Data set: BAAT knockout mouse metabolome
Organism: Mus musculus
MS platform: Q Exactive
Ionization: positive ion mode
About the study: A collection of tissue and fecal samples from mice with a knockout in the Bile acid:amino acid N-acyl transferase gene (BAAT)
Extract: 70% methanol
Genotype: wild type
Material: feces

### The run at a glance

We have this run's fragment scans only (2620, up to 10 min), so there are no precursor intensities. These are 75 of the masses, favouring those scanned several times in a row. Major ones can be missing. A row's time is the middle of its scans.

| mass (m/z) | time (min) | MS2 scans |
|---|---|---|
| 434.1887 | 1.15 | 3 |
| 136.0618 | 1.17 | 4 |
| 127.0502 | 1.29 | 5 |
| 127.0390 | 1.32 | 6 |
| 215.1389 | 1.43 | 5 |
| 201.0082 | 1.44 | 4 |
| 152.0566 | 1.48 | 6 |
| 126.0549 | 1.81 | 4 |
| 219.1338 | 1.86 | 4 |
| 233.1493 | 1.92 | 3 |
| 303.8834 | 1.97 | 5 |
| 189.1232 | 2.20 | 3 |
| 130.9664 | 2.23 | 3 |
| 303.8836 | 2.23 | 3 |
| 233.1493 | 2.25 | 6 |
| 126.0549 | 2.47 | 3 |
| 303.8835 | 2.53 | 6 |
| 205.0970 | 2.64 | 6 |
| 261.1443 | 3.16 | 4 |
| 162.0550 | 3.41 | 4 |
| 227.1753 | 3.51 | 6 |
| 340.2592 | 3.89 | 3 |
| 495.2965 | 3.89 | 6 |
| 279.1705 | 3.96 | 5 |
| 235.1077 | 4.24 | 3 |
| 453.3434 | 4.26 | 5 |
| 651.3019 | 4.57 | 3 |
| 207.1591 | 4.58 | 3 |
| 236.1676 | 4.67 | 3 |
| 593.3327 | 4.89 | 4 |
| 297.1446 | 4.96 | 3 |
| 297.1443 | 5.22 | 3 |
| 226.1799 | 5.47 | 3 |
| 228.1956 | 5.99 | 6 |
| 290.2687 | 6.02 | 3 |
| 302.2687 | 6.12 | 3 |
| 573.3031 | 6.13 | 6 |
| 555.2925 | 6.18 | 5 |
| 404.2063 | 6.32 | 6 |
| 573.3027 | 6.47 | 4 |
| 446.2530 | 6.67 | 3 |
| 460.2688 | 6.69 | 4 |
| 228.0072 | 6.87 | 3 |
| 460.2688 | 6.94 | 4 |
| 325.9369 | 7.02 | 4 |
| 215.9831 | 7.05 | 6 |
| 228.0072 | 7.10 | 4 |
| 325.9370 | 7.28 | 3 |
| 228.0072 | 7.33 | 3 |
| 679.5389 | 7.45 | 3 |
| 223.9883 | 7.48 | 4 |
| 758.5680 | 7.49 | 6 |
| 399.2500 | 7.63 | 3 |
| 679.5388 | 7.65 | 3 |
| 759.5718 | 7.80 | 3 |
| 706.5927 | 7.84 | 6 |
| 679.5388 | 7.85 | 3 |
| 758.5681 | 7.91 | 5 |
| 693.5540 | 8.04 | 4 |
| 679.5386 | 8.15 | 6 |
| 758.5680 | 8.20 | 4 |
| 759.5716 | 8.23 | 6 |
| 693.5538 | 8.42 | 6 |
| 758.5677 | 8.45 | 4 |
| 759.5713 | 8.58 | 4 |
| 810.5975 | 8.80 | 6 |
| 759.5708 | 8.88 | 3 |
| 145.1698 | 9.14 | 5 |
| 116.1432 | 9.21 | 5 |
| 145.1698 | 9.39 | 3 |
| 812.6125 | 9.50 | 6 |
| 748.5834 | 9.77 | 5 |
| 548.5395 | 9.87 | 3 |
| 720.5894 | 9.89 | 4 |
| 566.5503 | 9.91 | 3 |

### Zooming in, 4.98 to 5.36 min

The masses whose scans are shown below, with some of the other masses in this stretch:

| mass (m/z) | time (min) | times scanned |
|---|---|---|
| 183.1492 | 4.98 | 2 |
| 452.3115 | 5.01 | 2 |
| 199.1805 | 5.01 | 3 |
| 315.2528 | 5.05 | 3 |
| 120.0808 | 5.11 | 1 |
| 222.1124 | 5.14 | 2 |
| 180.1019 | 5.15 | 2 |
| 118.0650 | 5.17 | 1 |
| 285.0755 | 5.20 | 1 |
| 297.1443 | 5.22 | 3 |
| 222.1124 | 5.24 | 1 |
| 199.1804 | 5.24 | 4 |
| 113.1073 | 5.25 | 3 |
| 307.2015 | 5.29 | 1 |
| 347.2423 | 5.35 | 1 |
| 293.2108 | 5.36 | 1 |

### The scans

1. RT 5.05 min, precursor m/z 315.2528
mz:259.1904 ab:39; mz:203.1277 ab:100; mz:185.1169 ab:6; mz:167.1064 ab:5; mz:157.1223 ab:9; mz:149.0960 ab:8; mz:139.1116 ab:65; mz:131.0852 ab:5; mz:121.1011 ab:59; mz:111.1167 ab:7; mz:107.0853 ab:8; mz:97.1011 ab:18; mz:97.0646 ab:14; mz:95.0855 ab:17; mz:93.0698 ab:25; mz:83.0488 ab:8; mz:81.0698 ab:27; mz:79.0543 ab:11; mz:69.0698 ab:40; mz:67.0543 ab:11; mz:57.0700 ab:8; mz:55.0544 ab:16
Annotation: Putatively Dibutyl sebacate (C18H34O4, [M+H]+): CCCCOC(=O)CCCCCCCCC(=O)OCCCC Isomers are not excluded.
Assigned peaks:
m/z 55.0544 C4H7+
m/z 57.0700 C4H9+ (*CCCC)
m/z 67.0543 C5H7+
m/z 69.0698 C5H9+
m/z 79.0543 C6H7+
m/z 81.0698 C6H9+
m/z 83.0488 C5H7O+
m/z 93.0698 C7H9+
m/z 95.0855 C7H11+
m/z 97.0646 C6H9O+
m/z 97.1011 C7H13+
m/z 107.0853 C8H11+
m/z 111.1167 C8H15+
m/z 121.1011 C9H13+
m/z 131.0852 C10H11+
m/z 139.1116 C9H15O+
m/z 149.0960 C10H13O+
m/z 157.1223 C9H17O2+ (*CCCCC(=O)OCCCC)
m/z 167.1064 C10H15O2+
m/z 185.1169 C10H17O3+
m/z 203.1277 C10H19O4+
m/z 259.1904 C14H27O4+ (*OC(=O)CCCCCCCCC(=O)OCCCC)

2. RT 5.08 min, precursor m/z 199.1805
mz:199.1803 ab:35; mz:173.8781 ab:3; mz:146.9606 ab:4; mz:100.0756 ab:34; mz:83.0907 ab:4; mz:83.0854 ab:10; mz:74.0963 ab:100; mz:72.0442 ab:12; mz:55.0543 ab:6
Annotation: Ion C11H23N2O+, likely [M+H]+ of C11H22N2O; structure open. (p = 0.95).
Assigned peaks:
m/z 55.0543 C4H7+
m/z 72.0442 C3H6NO+
m/z 74.0963 C4H12N+
m/z 83.0854 C6H11+
m/z 100.0756 C5H10NO+ loss of C6H13N
m/z 199.1803 C11H23N2O+ precursor
Structure candidates for C11H22N2O [M+H]+, most likely first:
20% 3-cyclohexyl-1,1-diethylurea, CCN(CC)C(=O)NC1CCCCC1
80% other

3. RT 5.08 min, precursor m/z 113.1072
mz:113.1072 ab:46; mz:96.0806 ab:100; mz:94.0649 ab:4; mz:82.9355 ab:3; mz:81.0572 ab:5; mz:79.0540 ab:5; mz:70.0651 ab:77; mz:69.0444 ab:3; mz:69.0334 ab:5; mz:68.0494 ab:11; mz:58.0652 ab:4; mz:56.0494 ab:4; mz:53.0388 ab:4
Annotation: The ion is C6H13N2+. (p = 1.00).
Assigned peaks:
m/z 56.0494 C3H6N+ loss of C3H7N
m/z 58.0652 C3H8N+ loss of C3H5N
m/z 68.0494 C4H6N+ loss of C2H7N
m/z 70.0651 C4H8N+ loss of C2H5N
m/z 96.0806 C6H10N+ loss of NH3
m/z 113.1072 C6H13N2+ precursor

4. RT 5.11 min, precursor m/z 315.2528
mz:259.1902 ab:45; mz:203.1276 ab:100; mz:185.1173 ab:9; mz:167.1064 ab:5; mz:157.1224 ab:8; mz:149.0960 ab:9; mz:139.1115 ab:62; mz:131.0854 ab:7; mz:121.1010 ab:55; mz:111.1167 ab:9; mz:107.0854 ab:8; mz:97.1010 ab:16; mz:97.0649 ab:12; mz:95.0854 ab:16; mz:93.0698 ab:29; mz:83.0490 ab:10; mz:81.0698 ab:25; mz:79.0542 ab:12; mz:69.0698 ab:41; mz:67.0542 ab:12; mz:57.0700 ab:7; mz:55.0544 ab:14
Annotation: Putatively Dibutyl sebacate (C18H34O4, [M+H]+): CCCCOC(=O)CCCCCCCCC(=O)OCCCC.
Assigned peaks:
m/z 55.0544 C4H7+
m/z 57.0700 C4H9+ (*CCCC)
m/z 67.0542 C5H7+
m/z 69.0698 C5H9+
m/z 79.0542 C6H7+
m/z 81.0698 C6H9+
m/z 83.0490 C5H7O+
m/z 93.0698 C7H9+
m/z 95.0854 C7H11+
m/z 97.0649 C6H9O+
m/z 97.1010 C7H13+
m/z 107.0854 C8H11+
m/z 111.1167 C8H15+
m/z 121.1010 C9H13+
m/z 131.0854 C10H11+
m/z 139.1115 C9H15O+
m/z 149.0960 C10H13O+
m/z 157.1224 C9H17O2+ (*CCCCC(=O)OCCCC)
m/z 167.1064 C10H15O2+
m/z 185.1173 C10H17O3+
m/z 203.1276 C10H19O4+
m/z 259.1902 C14H27O4+ (*OC(=O)CCCCCCCCC(=O)OCCCC)

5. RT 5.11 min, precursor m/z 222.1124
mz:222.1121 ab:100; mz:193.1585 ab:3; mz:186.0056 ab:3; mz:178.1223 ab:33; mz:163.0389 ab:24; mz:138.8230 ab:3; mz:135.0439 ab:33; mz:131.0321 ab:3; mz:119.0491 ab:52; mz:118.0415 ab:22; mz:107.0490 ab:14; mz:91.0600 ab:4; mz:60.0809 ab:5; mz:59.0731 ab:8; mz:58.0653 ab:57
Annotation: The ion is C12H16NO3+. (p = 1.00).
Assigned peaks:
m/z 58.0653 C3H8N+
m/z 60.0809 C3H10N+
m/z 107.0490 C7H7O+
m/z 118.0415 C8H6O+•
m/z 119.0491 C8H7O+
m/z 135.0439 C8H7O2+ loss of C4H9NO
m/z 163.0389 C9H7O3+ loss of C3H9N
m/z 178.1223 C11H16NO+ loss of CO2
m/z 222.1121 C12H16NO3+ precursor

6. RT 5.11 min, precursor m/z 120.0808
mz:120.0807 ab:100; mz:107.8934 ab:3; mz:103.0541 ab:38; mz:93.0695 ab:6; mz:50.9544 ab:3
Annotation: The ion is C8H10N+. (p = 1.00).
Assigned peaks:
m/z 93.0695 C7H9+ loss of HCN
m/z 103.0541 C8H7+ loss of NH3
m/z 120.0807 C8H10N+ precursor

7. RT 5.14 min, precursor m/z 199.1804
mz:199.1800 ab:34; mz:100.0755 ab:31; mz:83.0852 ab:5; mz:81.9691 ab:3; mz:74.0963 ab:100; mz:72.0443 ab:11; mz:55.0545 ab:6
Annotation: Ion C11H23N2O+, likely [M+H]+ of C11H22N2O; structure open. (p = 0.96).
Assigned peaks:
m/z 55.0545 C4H7+
m/z 72.0443 C3H6NO+
m/z 74.0963 C4H12N+
m/z 83.0852 C6H11+
m/z 100.0755 C5H10NO+ loss of C6H13N
m/z 199.1800 C11H23N2O+ precursor
Structure candidates for C11H22N2O [M+H]+, most likely first:
20% 3-cyclohexyl-1,1-diethylurea, CCN(CC)C(=O)NC1CCCCC1
80% other

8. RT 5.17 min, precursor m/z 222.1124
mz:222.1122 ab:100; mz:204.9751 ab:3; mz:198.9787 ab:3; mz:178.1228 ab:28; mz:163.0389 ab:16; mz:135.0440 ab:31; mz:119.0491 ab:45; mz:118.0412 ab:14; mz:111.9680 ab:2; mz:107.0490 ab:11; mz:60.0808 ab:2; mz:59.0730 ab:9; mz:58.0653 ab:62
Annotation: The ion is C12H16NO3+. (p = 1.00).
Assigned peaks:
m/z 58.0653 C3H8N+
m/z 107.0490 C7H7O+
m/z 118.0412 C8H6O+•
m/z 119.0491 C8H7O+
m/z 135.0440 C8H7O2+ loss of C4H9NO
m/z 163.0389 C9H7O3+ loss of C3H9N
m/z 178.1228 C11H16NO+ loss of CO2
m/z 222.1122 C12H16NO3+ precursor

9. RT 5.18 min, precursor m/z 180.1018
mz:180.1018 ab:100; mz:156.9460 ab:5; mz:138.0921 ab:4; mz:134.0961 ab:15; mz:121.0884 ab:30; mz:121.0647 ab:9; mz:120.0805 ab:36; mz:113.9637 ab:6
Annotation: Ion C10H14NO2+, likely [M+H]+ of C10H13NO2; structure open. (p = 0.77).
Assigned peaks:
m/z 120.0805 C8H10N+ loss of C2H4O2
m/z 121.0647 C8H9O+ loss of C2H5NO
m/z 121.0884 C8H11N+•
m/z 134.0961 C9H12N+ loss of CH2O2
m/z 138.0921 C8H12NO+ loss of C2H2O
m/z 180.1018 C10H14NO2+ precursor

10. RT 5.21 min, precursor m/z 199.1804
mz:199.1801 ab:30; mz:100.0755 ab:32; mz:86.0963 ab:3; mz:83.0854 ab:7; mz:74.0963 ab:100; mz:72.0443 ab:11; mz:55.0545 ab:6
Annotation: Ion C11H23N2O+, likely [M+H]+ of C11H22N2O; structure open. (p = 0.96).
Assigned peaks:
m/z 55.0545 C4H7+
m/z 72.0443 C3H6NO+
m/z 74.0963 C4H12N+
m/z 83.0854 C6H11+
m/z 100.0755 C5H10NO+ loss of C6H13N
m/z 199.1801 C11H23N2O+ precursor
Structure candidates for C11H22N2O [M+H]+, most likely first:
20% 3-cyclohexyl-1,1-diethylurea, CCN(CC)C(=O)NC1CCCCC1
80% other

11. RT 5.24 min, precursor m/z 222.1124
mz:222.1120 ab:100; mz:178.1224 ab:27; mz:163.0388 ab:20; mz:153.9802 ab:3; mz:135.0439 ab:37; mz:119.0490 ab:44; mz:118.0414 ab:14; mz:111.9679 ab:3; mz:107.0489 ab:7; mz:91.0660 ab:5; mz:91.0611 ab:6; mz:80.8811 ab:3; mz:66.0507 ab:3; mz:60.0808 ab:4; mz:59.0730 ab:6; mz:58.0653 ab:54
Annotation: The ion is C12H16NO3+. (p = 1.00).
Assigned peaks:
m/z 58.0653 C3H8N+
m/z 60.0808 C3H10N+
m/z 107.0489 C7H7O+
m/z 118.0414 C8H6O+•
m/z 119.0490 C8H7O+
m/z 135.0439 C8H7O2+ loss of C4H9NO
m/z 163.0388 C9H7O3+ loss of C3H9N
m/z 178.1224 C11H16NO+ loss of CO2
m/z 222.1120 C12H16NO3+ precursor

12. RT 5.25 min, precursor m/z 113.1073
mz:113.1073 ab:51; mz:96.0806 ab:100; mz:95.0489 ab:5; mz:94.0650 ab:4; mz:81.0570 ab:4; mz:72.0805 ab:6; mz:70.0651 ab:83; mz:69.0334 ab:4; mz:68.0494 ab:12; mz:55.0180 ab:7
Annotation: Ion C6H13N2+, likely [M+H]+ of C6H12N2; structure open. (p = 0.94).
Assigned peaks:
m/z 68.0494 C4H6N+ loss of C2H7N
m/z 70.0651 C4H8N+ loss of C2H5N
m/z 72.0805 C4H10N+ loss of C2H3N
m/z 96.0806 C6H10N+ loss of NH3
m/z 113.1073 C6H13N2+ precursor

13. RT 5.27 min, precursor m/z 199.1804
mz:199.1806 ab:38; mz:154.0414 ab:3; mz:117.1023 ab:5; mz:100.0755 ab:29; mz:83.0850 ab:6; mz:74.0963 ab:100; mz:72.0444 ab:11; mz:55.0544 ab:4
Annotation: Ion C11H23N2O+, likely [M+H]+ of C11H22N2O; structure open. (p = 0.96).
Assigned peaks:
m/z 55.0544 C4H7+
m/z 72.0444 C3H6NO+
m/z 74.0963 C4H12N+
m/z 83.0850 C6H11+
m/z 100.0755 C5H10NO+ loss of C6H13N
m/z 117.1023 C5H13N2O+ loss of C6H10
m/z 199.1806 C11H23N2O+ precursor
Structure candidates for C11H22N2O [M+H]+, most likely first:
20% 3-cyclohexyl-1,1-diethylurea, CCN(CC)C(=O)NC1CCCCC1
80% other

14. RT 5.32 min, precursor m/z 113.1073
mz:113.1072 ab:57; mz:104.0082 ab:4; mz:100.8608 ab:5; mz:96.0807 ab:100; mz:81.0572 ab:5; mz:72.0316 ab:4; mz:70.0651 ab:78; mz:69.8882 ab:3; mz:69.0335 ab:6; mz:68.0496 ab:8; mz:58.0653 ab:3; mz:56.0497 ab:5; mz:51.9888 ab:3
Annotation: Ion C6H13N2+, likely [M+H]+ of C6H12N2; structure open. (p = 0.94).
Assigned peaks:
m/z 56.0497 C3H6N+ loss of C3H7N
m/z 68.0496 C4H6N+ loss of C2H7N
m/z 70.0651 C4H8N+ loss of C2H5N
m/z 96.0807 C6H10N+ loss of NH3
m/z 113.1072 C6H13N2+ precursor

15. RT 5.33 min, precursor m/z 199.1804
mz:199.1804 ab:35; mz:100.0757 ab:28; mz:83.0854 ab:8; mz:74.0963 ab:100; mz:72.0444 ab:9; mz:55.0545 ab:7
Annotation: Ion C11H23N2O+, likely [M+H]+ of C11H22N2O; structure open. (p = 0.96).
Assigned peaks:
m/z 55.0545 C4H7+
m/z 72.0444 C3H6NO+
m/z 74.0963 C4H12N+
m/z 83.0854 C6H11+
m/z 100.0757 C5H10NO+ loss of C6H13N
m/z 199.1804 C11H23N2O+ precursor
Structure candidates for C11H22N2O [M+H]+, most likely first:
20% 3-cyclohexyl-1,1-diethylurea, CCN(CC)C(=O)NC1CCCCC1
80% other

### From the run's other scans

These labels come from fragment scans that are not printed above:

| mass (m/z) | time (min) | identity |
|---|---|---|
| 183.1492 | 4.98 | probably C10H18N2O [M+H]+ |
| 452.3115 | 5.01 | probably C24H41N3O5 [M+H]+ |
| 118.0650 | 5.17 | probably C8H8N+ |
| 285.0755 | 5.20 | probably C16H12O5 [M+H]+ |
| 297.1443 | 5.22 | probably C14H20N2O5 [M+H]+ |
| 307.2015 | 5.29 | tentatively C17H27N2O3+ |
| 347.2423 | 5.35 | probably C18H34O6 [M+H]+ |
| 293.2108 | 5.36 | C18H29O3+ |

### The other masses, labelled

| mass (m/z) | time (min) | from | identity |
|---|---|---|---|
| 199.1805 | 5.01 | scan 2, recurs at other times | probably C11H22N2O [M+H]+ (perhaps background, or a peak's tail) |
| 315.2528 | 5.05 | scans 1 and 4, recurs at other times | putatively Dibutyl sebacate, C18H34O4 [M+H]+, usually a lab contaminant (perhaps background, or a peak's tail) |
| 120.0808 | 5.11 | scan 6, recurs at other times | C8H10N+ (perhaps background, or a peak's tail) |
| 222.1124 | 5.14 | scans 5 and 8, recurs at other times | C12H16NO3+ (perhaps background, or a peak's tail) |
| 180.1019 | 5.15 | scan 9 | probably C10H13NO2 [M+H]+ |
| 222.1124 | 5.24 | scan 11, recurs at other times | C12H16NO3+ (perhaps background, or a peak's tail) |
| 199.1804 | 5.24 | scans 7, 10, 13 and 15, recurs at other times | probably C11H22N2O [M+H]+ (perhaps background, or a peak's tail) |
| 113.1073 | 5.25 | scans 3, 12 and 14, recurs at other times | probably C6H12N2 [M+H]+ (perhaps background, or a peak's tail) |